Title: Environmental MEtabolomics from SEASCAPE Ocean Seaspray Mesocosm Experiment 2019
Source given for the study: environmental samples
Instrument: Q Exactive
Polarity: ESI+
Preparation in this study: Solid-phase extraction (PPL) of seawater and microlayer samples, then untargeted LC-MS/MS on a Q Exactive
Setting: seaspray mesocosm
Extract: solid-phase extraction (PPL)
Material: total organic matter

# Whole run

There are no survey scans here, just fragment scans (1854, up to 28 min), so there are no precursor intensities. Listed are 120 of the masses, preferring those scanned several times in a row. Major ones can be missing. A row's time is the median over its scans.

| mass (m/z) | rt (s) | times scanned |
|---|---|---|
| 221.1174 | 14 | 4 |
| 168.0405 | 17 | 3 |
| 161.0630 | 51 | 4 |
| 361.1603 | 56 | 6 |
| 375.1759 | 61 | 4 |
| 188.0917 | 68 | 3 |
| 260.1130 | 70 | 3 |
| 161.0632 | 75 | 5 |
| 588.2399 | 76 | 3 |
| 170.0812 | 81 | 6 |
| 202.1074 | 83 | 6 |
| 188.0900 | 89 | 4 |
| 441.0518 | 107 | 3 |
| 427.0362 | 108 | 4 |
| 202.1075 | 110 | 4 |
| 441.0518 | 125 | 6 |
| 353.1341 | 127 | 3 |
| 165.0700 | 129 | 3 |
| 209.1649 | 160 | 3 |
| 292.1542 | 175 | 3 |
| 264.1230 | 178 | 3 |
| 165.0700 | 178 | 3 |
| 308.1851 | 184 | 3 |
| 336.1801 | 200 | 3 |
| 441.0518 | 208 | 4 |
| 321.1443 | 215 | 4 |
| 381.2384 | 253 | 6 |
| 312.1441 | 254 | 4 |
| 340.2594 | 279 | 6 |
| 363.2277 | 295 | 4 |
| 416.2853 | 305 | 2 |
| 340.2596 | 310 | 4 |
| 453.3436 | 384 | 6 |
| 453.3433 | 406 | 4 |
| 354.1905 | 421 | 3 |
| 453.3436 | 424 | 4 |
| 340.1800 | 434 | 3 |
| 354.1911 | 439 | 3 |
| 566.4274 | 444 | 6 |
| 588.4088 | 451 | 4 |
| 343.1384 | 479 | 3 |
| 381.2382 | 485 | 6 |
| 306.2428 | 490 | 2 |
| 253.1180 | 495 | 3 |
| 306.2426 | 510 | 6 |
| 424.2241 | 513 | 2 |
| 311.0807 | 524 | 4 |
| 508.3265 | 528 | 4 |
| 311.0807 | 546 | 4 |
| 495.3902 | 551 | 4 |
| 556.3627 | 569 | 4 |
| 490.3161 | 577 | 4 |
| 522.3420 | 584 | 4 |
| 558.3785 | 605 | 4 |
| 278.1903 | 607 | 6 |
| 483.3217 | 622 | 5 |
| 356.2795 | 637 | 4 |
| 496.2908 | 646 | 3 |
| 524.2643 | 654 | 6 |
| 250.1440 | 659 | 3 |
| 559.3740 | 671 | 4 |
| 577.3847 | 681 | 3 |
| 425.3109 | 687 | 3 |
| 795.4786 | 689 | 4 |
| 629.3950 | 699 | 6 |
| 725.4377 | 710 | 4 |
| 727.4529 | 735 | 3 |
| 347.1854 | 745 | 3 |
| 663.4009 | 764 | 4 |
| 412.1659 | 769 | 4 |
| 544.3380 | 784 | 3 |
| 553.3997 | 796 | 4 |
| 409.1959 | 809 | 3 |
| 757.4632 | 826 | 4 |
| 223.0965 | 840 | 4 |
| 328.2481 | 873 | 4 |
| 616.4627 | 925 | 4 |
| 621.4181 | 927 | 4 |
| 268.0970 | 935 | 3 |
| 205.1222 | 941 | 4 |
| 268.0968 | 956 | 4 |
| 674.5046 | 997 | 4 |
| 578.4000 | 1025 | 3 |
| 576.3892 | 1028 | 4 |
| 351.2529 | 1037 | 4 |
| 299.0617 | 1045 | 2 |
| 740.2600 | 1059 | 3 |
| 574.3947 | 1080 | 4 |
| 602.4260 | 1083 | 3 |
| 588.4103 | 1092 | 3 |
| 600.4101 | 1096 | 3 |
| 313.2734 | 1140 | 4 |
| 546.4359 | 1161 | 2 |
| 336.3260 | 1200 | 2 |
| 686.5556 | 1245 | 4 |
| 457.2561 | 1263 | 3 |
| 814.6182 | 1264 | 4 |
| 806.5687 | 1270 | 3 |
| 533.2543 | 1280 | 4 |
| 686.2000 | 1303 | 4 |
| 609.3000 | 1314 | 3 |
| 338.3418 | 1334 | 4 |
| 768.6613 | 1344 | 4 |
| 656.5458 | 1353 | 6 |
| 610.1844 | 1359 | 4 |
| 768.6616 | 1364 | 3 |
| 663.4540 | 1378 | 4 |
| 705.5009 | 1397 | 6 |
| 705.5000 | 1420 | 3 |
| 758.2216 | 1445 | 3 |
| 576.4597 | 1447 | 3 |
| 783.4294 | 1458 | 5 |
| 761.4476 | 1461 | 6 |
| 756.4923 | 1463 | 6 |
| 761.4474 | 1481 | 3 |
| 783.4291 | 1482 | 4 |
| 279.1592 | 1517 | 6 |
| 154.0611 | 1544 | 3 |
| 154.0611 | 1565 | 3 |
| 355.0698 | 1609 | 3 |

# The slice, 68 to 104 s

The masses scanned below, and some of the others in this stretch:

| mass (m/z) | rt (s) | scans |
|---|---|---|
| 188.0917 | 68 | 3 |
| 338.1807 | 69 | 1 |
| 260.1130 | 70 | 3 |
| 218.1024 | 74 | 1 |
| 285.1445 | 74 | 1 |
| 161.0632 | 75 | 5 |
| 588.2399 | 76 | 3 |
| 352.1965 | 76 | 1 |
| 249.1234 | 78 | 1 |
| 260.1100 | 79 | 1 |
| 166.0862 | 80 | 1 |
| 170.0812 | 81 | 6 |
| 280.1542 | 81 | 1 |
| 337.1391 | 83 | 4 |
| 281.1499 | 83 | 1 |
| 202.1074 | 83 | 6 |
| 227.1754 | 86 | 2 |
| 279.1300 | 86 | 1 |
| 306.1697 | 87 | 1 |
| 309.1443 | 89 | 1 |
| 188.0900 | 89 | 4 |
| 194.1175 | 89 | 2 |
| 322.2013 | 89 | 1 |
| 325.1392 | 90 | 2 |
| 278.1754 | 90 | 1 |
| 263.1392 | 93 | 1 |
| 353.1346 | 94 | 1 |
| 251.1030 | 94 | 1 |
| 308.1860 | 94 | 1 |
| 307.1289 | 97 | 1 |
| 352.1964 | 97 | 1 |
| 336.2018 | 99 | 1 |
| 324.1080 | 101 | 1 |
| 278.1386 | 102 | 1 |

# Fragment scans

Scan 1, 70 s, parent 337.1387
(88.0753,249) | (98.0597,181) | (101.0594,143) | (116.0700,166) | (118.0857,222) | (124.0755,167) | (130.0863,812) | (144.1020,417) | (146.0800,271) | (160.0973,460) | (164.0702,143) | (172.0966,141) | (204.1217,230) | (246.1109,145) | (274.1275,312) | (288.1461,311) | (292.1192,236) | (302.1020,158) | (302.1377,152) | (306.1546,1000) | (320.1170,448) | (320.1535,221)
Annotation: Tentative composition C16H21N2O6+. A better scan would help confirm this.
Annotated peaks: 88.0753 = C4H10NO+ | 98.0597 = C5H8NO+ | 101.0594 = C5H9O2+ | 116.0700 = C5H10NO2+ | 118.0857 = C5H12NO2+ | 124.0755 = C7H10NO+ | 130.0863 = C6H12NO2+ | 144.1020 = C7H14NO2+ (C9H7NO4 lost) | 160.0973 = C7H14NO3+ (C9H7NO3 lost) | 164.0702 = C9H10NO2+ (C7H11NO4 lost) | 172.0966 = C8H14NO3+ (C8H7NO3 lost) | 302.1020 = C16H16NO5+ (H2O + NH3 lost)

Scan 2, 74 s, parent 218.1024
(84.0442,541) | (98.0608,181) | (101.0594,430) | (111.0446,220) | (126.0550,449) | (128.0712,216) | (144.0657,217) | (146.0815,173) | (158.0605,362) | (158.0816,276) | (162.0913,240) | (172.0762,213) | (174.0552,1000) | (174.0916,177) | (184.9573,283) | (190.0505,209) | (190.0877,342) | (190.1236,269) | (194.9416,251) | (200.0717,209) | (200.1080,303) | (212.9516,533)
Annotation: C9H16NO5+; most likely C9H15NO5 as [M+H]+. No structure assigned.

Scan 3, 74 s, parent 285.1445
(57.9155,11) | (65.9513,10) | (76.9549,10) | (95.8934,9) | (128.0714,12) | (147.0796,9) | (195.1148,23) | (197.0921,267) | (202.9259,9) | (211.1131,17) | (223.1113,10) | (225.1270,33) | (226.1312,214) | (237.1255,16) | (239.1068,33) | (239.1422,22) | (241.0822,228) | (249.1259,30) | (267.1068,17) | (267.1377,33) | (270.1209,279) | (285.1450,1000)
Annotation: C13H20N2O5, seen as [M+H]+; assigned to Palythene, CC=CNC1=C(OC)C(=NCC(=O)O)CC(O)(CO)C1.
Annotated peaks: 128.0714 = C6H10NO2+ (C7H11NO3 lost) | 197.0921 = C9H13N2O3+ (C4H8O2 lost) | 226.1312 = C11H18N2O3+• | 241.0822 = C10H13N2O5+ (C3H8 lost) | 270.1209 = C12H18N2O5+• | 285.1450 = C13H21N2O5+ (precursor)
Ranked candidates for C13H20N2O5 [M+H]+: Palythene, CC=CNC1=C(OC)C(=NCC(=O)O)CC(O)(CO)C1 (97%) | none of these (3%)

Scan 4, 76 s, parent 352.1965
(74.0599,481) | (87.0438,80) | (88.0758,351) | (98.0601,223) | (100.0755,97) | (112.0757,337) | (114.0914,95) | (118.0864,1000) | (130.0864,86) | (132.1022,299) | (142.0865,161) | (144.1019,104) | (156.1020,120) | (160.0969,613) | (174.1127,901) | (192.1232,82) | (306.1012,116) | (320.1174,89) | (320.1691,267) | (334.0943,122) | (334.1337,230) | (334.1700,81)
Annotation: C15H30NO8+; most likely C15H29NO8 as [M+H]+. No structure assigned.
Annotated peaks: 74.0599 = C3H8NO+ | 87.0438 = C4H7O2+ | 88.0758 = C4H10NO+ | 98.0601 = C5H8NO+ | 100.0755 = C5H10NO+ | 112.0757 = C6H10NO+ | 114.0914 = C6H12NO+ | 118.0864 = C5H12NO2+ | 130.0864 = C6H12NO2+ | 132.1022 = C6H14NO2+ | 142.0865 = C7H12NO2+ | 144.1019 = C7H14NO2+ | 156.1020 = C8H14NO2+ (C7H16O6 lost) | 160.0969 = C7H14NO3+ (C8H16O5 lost) | 174.1127 = C8H16NO3+ (C7H14O5 lost) | 192.1232 = C8H18NO4+ (C7H12O4 lost)

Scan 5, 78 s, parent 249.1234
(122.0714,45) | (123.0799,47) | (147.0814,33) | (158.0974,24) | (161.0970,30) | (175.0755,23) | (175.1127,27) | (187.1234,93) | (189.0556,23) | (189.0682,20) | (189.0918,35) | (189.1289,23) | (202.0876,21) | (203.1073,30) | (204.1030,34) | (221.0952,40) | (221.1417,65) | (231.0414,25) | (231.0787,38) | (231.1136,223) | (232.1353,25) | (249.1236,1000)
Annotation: Tentative composition C13H17N2O3+.
Annotated peaks: 123.0799 = C8H11O+ (C5H6N2O2 lost) | 147.0814 = C10H11O+ (C3H6N2O2 lost) | 161.0970 = C11H13O+ (C2H4N2O2 lost) | 175.0755 = C11H11O2+ (C2H6N2O lost) | 187.1234 = C12H15N2+ (CH2O3 lost) | 189.0918 = C12H13O2+ (CH4N2O lost) | 231.1136 = C13H15N2O2+ (H2O lost) | 249.1236 = C13H17N2O3+ (precursor)

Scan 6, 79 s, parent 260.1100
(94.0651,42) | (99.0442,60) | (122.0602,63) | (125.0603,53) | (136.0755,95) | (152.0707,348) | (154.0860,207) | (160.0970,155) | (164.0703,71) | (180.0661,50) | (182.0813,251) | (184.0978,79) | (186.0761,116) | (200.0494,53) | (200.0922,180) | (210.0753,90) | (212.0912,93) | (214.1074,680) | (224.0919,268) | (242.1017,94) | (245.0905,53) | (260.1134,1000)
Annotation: Tentative composition C11H18NO6+.
Annotated peaks: 94.0651 = C6H8N+ (C5H10O6 lost) | 99.0442 = C5H7O2+ (C6H11NO4 lost) | 122.0602 = C7H8NO+ (C4H10O5 lost) | 125.0603 = C7H9O2+ (C4H9NO4 lost) | 136.0755 = C8H10NO+ (C3H8O5 lost) | 152.0707 = C8H10NO2+ (C3H8O4 lost) | 154.0860 = C8H12NO2+ (C3H6O4 lost) | 160.0970 = C7H14NO3+ (C4H4O3 lost) | 164.0703 = C9H10NO2+ | 180.0661 = C9H10NO3+ | 182.0813 = C9H12NO3+ (C2H6O3 lost) | 186.0761 = C8H12NO4+ (C3H6O2 lost) | 200.0922 = C9H14NO4+ (C2H4O2 lost) | 210.0753 = C10H12NO4+ | 212.0912 = C10H14NO4+ (CH4O2 lost) | 214.1074 = C10H16NO4+ (CH2O2 lost) | 224.0919 = C11H14NO4+ (2 H2O lost) | 242.1017 = C11H16NO5+ (H2O lost) | 260.1134 = C11H18NO6+ (precursor)

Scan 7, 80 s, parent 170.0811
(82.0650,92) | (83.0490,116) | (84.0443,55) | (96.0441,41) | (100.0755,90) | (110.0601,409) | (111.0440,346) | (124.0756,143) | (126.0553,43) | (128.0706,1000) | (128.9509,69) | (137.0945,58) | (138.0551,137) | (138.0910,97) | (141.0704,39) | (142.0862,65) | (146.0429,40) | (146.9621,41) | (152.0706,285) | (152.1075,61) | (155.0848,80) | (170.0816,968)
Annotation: The ion is C8H12NO3+.
Annotated peaks: 82.0650 = C5H8N+ (C3H4O3 lost) | 83.0490 = C5H7O+ (C3H5NO2 lost) | 84.0443 = C4H6NO+ (C4H6O2 lost) | 96.0441 = C5H6NO+ (C3H6O2 lost) | 100.0755 = C5H10NO+ (C3H2O2 lost) | 110.0601 = C6H8NO+ (C2H4O2 lost) | 111.0440 = C6H7O2+ (C2H5NO lost) | 124.0756 = C7H10NO+ (CH2O2 lost) | 126.0553 = C6H8NO2+ (C2H4O lost) | 128.0706 = C6H10NO2+ (C2H2O lost) | 138.0551 = C7H8NO2+ (CH4O lost) | 142.0862 = C7H12NO2+ (CO lost) | 152.0706 = C8H10NO2+ (H2O lost) | 170.0816 = C8H12NO3+ (precursor)

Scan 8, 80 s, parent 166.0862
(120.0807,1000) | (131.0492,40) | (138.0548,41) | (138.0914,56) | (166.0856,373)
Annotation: Phenylalanine, C9H11NO2, [M+H]+, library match (level 2). SMILES O=C(O)C(N)Cc1ccccc1.
Annotated peaks: 120.0807 = C8H10N+ (CH2O2 lost) | 131.0492 = C9H7O+ (H2O + NH3 lost) | 166.0856 = C9H12NO2+ (precursor)

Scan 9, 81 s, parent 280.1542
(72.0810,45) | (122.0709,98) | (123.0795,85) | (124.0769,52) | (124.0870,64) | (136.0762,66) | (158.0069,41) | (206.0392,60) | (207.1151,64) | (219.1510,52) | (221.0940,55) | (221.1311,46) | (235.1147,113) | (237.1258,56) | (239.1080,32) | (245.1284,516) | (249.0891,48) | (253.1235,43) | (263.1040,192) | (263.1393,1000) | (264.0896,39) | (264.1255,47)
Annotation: Small ions: 124.0870 C6H10N3+, 122.0709 C6H8N3+.

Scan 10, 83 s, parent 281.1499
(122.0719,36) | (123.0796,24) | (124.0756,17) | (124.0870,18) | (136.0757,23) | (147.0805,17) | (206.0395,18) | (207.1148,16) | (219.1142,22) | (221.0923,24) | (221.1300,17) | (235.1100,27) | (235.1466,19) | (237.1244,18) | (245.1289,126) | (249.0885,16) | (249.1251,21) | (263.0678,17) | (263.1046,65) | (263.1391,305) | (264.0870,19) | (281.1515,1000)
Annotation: Losses from the precursor: H2O to 263.1391, 2 H2O to 245.1289. Formula candidates: C14H21N2O4+ 0.87. Top candidate: [M+H]+ of C14H20N2O4. Under C14H21N2O4+: fragment formulas: 263.1391 C14H19N2O3+, 245.1289 C14H17N2O2+, 221.0923 C11H13N2O3+, 147.0805 C10H11O+, 136.0757 C8H10NO+, 124.0756 C7H10NO+, 123.0796 C8H11O+.

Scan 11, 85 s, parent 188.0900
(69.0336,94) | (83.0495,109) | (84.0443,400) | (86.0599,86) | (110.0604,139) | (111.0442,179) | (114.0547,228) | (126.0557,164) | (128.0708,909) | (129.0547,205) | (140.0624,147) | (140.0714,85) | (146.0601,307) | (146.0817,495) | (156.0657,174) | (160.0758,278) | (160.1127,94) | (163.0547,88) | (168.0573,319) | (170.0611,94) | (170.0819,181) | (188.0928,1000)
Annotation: C8H14NO4+; most likely C8H13NO4 as [M+H]+. No structure assigned.
Annotated peaks: 69.0336 = C4H5O+ (C4H9NO3 lost) | 83.0495 = C5H7O+ (C3H7NO3 lost) | 84.0443 = C4H6NO+ (C4H8O3 lost) | 86.0599 = C4H8NO+ (C4H6O3 lost) | 110.0604 = C6H8NO+ (C2H6O3 lost) | 111.0442 = C6H7O2+ (C2H7NO2 lost) | 114.0547 = C5H8NO2+ (C3H6O2 lost) | 126.0557 = C6H8NO2+ (C2H6O2 lost) | 128.0708 = C6H10NO2+ (C2H4O2 lost) | 129.0547 = C6H9O3+ (C2H5NO lost) | 140.0714 = C7H10NO2+ (CH4O2 lost) | 146.0817 = C6H12NO3+ (C2H2O lost) | 156.0657 = C7H10NO3+ (CH4O lost) | 170.0819 = C8H12NO3+ (H2O lost) | 188.0928 = C8H14NO4+ (precursor)

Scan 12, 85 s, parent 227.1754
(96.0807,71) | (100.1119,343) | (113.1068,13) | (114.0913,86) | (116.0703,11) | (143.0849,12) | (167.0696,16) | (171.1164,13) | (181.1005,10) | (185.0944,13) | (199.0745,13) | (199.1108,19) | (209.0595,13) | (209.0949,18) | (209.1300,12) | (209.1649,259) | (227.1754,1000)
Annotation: C12H23N2O2+; most likely C12H22N2O2 as [M+H]+. No structure assigned.
Annotated peaks: 96.0807 = C6H10N+ (C6H13NO2 lost) | 100.1119 = C6H14N+ (C6H9NO2 lost) | 114.0913 = C6H12NO+ (C6H11NO lost) | 209.1649 = C12H21N2O+ (H2O lost) | 227.1754 = C12H23N2O2+ (precursor)
Ranked candidates for C12H22N2O2 [M+H]+: 1,8-diazacyclotetradeca-7,14-diene-7,14-diol, OC1=NCCCCCC(O)=NCCCCC1 (42%) | 1,8-diazacyclotetradecane-2,7-dione, O=C1CCCCC(=O)NCCCCCCN1 (11%) | 6-(3,4,5,6-tetrahydro-2H-azepin-7-ylamino)hexanoic acid, O=C(O)CCCCCNC1=NCCCCC1 (6%) | none of these (41%)

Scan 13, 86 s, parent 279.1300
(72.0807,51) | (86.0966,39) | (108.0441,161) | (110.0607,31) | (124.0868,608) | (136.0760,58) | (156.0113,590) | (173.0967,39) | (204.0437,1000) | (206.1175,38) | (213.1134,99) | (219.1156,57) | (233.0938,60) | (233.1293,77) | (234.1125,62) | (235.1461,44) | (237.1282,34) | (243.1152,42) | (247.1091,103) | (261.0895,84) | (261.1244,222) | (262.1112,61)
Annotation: Small ions: 136.0760 C8H10NO+, 108.0441 C6H6NO+, 72.0807 C4H10N+.

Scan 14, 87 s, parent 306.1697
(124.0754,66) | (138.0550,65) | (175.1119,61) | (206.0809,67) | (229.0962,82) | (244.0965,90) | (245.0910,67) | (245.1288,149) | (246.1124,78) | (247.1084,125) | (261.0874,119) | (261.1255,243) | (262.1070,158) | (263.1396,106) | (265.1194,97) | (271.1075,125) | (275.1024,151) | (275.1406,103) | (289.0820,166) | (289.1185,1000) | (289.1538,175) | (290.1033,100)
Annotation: Small ions: 138.0550 C7H8NO2+, 124.0754 C7H10NO+.

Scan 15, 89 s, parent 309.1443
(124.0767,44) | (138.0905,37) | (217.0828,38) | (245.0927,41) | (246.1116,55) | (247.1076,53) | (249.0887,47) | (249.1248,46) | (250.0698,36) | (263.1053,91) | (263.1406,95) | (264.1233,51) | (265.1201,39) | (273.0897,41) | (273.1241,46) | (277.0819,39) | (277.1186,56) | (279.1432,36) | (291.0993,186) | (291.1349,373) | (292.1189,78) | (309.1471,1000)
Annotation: Losses from the precursor: CH4O to 277.1186, 2 H2O to 273.1241, CH3NO to 264.1233.

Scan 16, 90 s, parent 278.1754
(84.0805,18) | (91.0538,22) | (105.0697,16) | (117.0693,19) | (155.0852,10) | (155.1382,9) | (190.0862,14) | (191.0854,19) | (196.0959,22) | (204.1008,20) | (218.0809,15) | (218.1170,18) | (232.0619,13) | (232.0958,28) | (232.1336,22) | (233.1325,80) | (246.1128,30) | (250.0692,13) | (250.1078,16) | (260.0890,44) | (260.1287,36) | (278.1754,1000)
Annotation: Tentative composition C16H24NO3+. A better scan would help confirm this.

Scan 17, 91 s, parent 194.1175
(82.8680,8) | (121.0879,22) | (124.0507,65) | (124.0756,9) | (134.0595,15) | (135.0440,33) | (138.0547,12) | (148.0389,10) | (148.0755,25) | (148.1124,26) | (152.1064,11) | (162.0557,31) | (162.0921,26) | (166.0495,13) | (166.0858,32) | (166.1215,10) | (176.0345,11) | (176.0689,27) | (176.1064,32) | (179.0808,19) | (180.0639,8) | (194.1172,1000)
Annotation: C11H16NO2+; most likely C11H15NO2 as [M+H]+. No structure assigned.
Annotated peaks: 121.0879 = C8H11N+• | 124.0756 = C7H10NO+ (C4H6O lost) | 134.0595 = C8H8NO+ (C3H8O lost) | 135.0440 = C8H7O2+ (C3H9N lost) | 138.0547 = C7H8NO2+ (C4H8 lost) | 148.0755 = C9H10NO+ (C2H6O lost) | 148.1124 = C10H14N+ (CH2O2 lost) | 152.1064 = C9H14NO+ (C2H2O lost) | 162.0921 = C10H12NO+ (CH4O lost) | 166.0858 = C9H12NO2+ (C2H4 lost) | 176.1064 = C11H14NO+ (H2O lost) | 194.1172 = C11H16NO2+ (precursor)

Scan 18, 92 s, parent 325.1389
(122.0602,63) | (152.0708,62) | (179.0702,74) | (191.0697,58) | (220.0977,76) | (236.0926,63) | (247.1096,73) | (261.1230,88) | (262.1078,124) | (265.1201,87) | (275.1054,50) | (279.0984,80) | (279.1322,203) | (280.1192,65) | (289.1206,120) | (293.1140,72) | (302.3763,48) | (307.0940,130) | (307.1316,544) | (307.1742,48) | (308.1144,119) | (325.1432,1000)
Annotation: Losses from the precursor: CH2O2 to 279.1322, CH2O2 + H2O to 261.1230, C8H13NO5 to 122.0602. Small ions: 152.0708 C8H10NO2+, 122.0602 C7H8NO+.

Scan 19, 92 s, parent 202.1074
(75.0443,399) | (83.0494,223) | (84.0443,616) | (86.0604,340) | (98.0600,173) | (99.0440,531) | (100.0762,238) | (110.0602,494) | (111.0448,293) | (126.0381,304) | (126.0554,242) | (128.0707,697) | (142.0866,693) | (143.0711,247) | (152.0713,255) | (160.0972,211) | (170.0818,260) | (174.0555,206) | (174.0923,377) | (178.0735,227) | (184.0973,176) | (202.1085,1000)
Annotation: The ion is C9H16NO4+.
Annotated peaks: 75.0443 = C3H7O2+ (C6H9NO2 lost) | 83.0494 = C5H7O+ (C4H9NO3 lost) | 84.0443 = C4H6NO+ (C5H10O3 lost) | 86.0604 = C4H8NO+ (C5H8O3 lost) | 98.0600 = C5H8NO+ (C4H8O3 lost) | 99.0440 = C5H7O2+ (C4H9NO2 lost) | 100.0762 = C5H10NO+ (C4H6O3 lost) | 110.0602 = C6H8NO+ (C3H8O3 lost) | 111.0448 = C6H7O2+ (C3H9NO2 lost) | 126.0554 = C6H8NO2+ (C3H8O2 lost) | 128.0707 = C6H10NO2+ (C3H6O2 lost) | 142.0866 = C7H12NO2+ (C2H4O2 lost) | 143.0711 = C7H11O3+ (C2H5NO lost) | 152.0713 = C8H10NO2+ | 160.0972 = C7H14NO3+ (C2H2O lost) | 170.0818 = C8H12NO3+ (CH4O lost) | 184.0973 = C9H14NO3+ (H2O lost) | 202.1085 = C9H16NO4+ (precursor)

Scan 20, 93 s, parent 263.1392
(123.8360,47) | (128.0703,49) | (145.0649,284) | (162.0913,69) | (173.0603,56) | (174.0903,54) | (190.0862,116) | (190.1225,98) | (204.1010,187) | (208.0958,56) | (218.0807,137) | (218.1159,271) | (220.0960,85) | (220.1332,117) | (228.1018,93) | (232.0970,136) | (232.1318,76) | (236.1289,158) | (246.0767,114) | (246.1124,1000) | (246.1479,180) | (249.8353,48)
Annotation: Tentative composition C14H19N2O3+.
Annotated peaks: 128.0703 = C6H10NO2+ (C8H9NO lost) | 145.0649 = C10H9O+ (C4H10N2O2 lost) | 162.0913 = C10H12NO+ (C4H7NO2 lost) | 173.0603 = C11H9O2+ (C3H10N2O lost) | 174.0903 = C11H12NO+ (C3H7NO2 lost) | 190.0862 = C11H12NO2+ (C3H7NO lost) | 190.1225 = C12H16NO+ (C2H3NO2 lost) | 204.1010 = C12H14NO2+ (C2H5NO lost) | 208.0958 = C11H14NO3+ (C3H5N lost) | 218.0807 = C12H12NO3+ (C2H7N lost) | 220.0960 = C12H14NO3+ (C2H5N lost) | 220.1332 = C13H18NO2+ (HNCO lost) | 228.1018 = C14H14NO2+ (H2O + NH3 lost) | 232.0970 = C13H14NO3+ (CH5N lost) | 236.1289 = C13H18NO3+ (HCN lost) | 246.1124 = C14H16NO3+ (NH3 lost)

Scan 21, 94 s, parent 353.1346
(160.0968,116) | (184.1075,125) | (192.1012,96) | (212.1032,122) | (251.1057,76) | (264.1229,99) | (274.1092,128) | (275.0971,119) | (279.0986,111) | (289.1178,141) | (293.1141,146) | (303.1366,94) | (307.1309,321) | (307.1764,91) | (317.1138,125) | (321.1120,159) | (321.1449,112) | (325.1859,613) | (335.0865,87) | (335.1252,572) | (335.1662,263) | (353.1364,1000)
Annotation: Losses from the precursor: 2 H2O to 317.1138, C2H4O2 to 293.1141, CH2O2 + H2O to 289.1178. Small ions: 160.0968 C7H14NO3+.

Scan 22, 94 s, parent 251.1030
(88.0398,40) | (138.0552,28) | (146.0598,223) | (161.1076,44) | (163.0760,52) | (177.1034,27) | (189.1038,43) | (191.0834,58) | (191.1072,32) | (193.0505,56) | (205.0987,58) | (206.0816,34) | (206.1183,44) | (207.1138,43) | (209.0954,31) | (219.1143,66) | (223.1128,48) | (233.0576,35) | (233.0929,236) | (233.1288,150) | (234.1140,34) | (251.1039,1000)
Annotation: The ion is C12H15N2O4+.

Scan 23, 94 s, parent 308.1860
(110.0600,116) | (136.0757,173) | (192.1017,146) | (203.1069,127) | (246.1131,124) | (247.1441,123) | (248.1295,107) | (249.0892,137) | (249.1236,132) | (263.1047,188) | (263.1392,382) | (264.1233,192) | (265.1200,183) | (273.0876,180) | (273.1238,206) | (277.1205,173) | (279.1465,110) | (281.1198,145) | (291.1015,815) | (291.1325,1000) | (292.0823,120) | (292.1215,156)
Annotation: Reads as metal adduct ion.

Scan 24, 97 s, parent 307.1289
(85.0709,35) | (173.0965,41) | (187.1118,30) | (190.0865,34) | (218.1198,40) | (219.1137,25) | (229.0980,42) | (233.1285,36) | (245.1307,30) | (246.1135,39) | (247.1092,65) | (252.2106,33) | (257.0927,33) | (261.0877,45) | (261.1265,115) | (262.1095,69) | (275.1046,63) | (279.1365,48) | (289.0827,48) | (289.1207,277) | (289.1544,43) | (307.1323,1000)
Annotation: Losses from the precursor: C2H6O to 261.0877, C2H2O3 to 233.1285.

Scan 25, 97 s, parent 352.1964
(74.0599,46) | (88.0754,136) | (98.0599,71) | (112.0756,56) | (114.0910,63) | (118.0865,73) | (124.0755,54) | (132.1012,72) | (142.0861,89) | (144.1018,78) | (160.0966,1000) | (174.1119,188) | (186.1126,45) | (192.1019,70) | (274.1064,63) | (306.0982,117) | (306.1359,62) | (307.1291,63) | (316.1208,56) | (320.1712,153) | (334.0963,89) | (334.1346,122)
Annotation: C15H30NO8+; most likely C15H29NO8 as [M+H]+. No structure assigned. Likely class: Organooxygen compounds.
Annotated peaks: 74.0599 = C3H8NO+ | 88.0754 = C4H10NO+ | 98.0599 = C5H8NO+ | 112.0756 = C6H10NO+ | 114.0910 = C6H12NO+ | 118.0865 = C5H12NO2+ | 124.0755 = C7H10NO+ | 132.1012 = C6H14NO2+ | 142.0861 = C7H12NO2+ | 144.1018 = C7H14NO2+ | 160.0966 = C7H14NO3+ (C8H16O5 lost) | 174.1119 = C8H16NO3+ (C7H14O5 lost) | 186.1126 = C9H16NO3+ (C6H14O5 lost) | 192.1019 = C11H14NO2+

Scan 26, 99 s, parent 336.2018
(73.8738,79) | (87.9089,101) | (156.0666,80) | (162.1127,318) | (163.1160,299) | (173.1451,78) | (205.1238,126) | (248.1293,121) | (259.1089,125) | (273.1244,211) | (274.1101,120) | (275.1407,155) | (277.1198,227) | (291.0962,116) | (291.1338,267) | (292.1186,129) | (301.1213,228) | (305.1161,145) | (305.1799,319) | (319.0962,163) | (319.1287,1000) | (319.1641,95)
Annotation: Small ions: 162.1127 C7H16NO3+.

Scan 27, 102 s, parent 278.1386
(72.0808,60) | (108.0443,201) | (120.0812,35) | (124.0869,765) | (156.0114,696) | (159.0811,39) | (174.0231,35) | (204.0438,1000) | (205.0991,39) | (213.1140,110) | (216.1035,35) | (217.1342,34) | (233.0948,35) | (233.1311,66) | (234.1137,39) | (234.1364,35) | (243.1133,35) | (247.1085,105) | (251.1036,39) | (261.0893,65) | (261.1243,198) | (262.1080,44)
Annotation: Tentative composition C15H20NO4+. This spectrum alone may not be enough to confirm it. Much of the strong signal is not assigned to this ion.

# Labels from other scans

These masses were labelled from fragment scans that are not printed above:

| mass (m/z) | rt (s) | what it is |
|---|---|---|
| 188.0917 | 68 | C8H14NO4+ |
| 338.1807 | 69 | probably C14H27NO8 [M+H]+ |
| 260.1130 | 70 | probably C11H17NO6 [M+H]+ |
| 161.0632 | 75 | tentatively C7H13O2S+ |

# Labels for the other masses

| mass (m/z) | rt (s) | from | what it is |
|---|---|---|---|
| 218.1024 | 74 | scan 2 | probably C9H15NO5 [M+H]+ |
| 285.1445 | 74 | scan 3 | Palythene, C13H20N2O5 [M+H]+ |
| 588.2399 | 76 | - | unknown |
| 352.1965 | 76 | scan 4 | probably C15H29NO8 [M+H]+ |
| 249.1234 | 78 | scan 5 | tentatively C13H17N2O3+ |
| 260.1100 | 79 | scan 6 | tentatively C11H18NO6+ |
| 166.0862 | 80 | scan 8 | putatively Phenylalanine, C9H11NO2 [M+H]+ |
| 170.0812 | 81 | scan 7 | C8H12NO3+ |
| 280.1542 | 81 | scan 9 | unknown |
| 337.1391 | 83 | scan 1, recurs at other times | tentatively C16H21N2O6+ (perhaps background, or a peak's tail) |
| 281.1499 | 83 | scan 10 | unknown |
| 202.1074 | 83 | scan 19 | C9H16NO4+ |
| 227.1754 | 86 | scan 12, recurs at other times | probably C12H22N2O2 [M+H]+ (perhaps background, or a peak's tail) |
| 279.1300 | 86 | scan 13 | unknown |
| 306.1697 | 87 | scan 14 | unknown |
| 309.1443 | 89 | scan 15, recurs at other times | unknown (perhaps background, or a peak's tail) |
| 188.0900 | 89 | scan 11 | probably C8H13NO4 [M+H]+ |
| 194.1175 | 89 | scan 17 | probably C11H15NO2 [M+H]+ |
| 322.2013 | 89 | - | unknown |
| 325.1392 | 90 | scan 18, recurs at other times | unknown (perhaps background, or a peak's tail) |
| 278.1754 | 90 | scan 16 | tentatively C16H24NO3+ |
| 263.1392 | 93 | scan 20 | tentatively C14H19N2O3+ |
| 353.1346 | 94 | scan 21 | unknown |
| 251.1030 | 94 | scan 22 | probably C12H15N2O4+ |
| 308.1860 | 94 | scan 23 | probably a metal adduct ion |
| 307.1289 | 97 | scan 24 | unknown |
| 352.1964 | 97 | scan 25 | probably C15H29NO8 [M+H]+ |
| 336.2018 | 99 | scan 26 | unknown |
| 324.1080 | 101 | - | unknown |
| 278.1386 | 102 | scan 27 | tentatively C15H20NO4+ (the spectrum may be mixed) |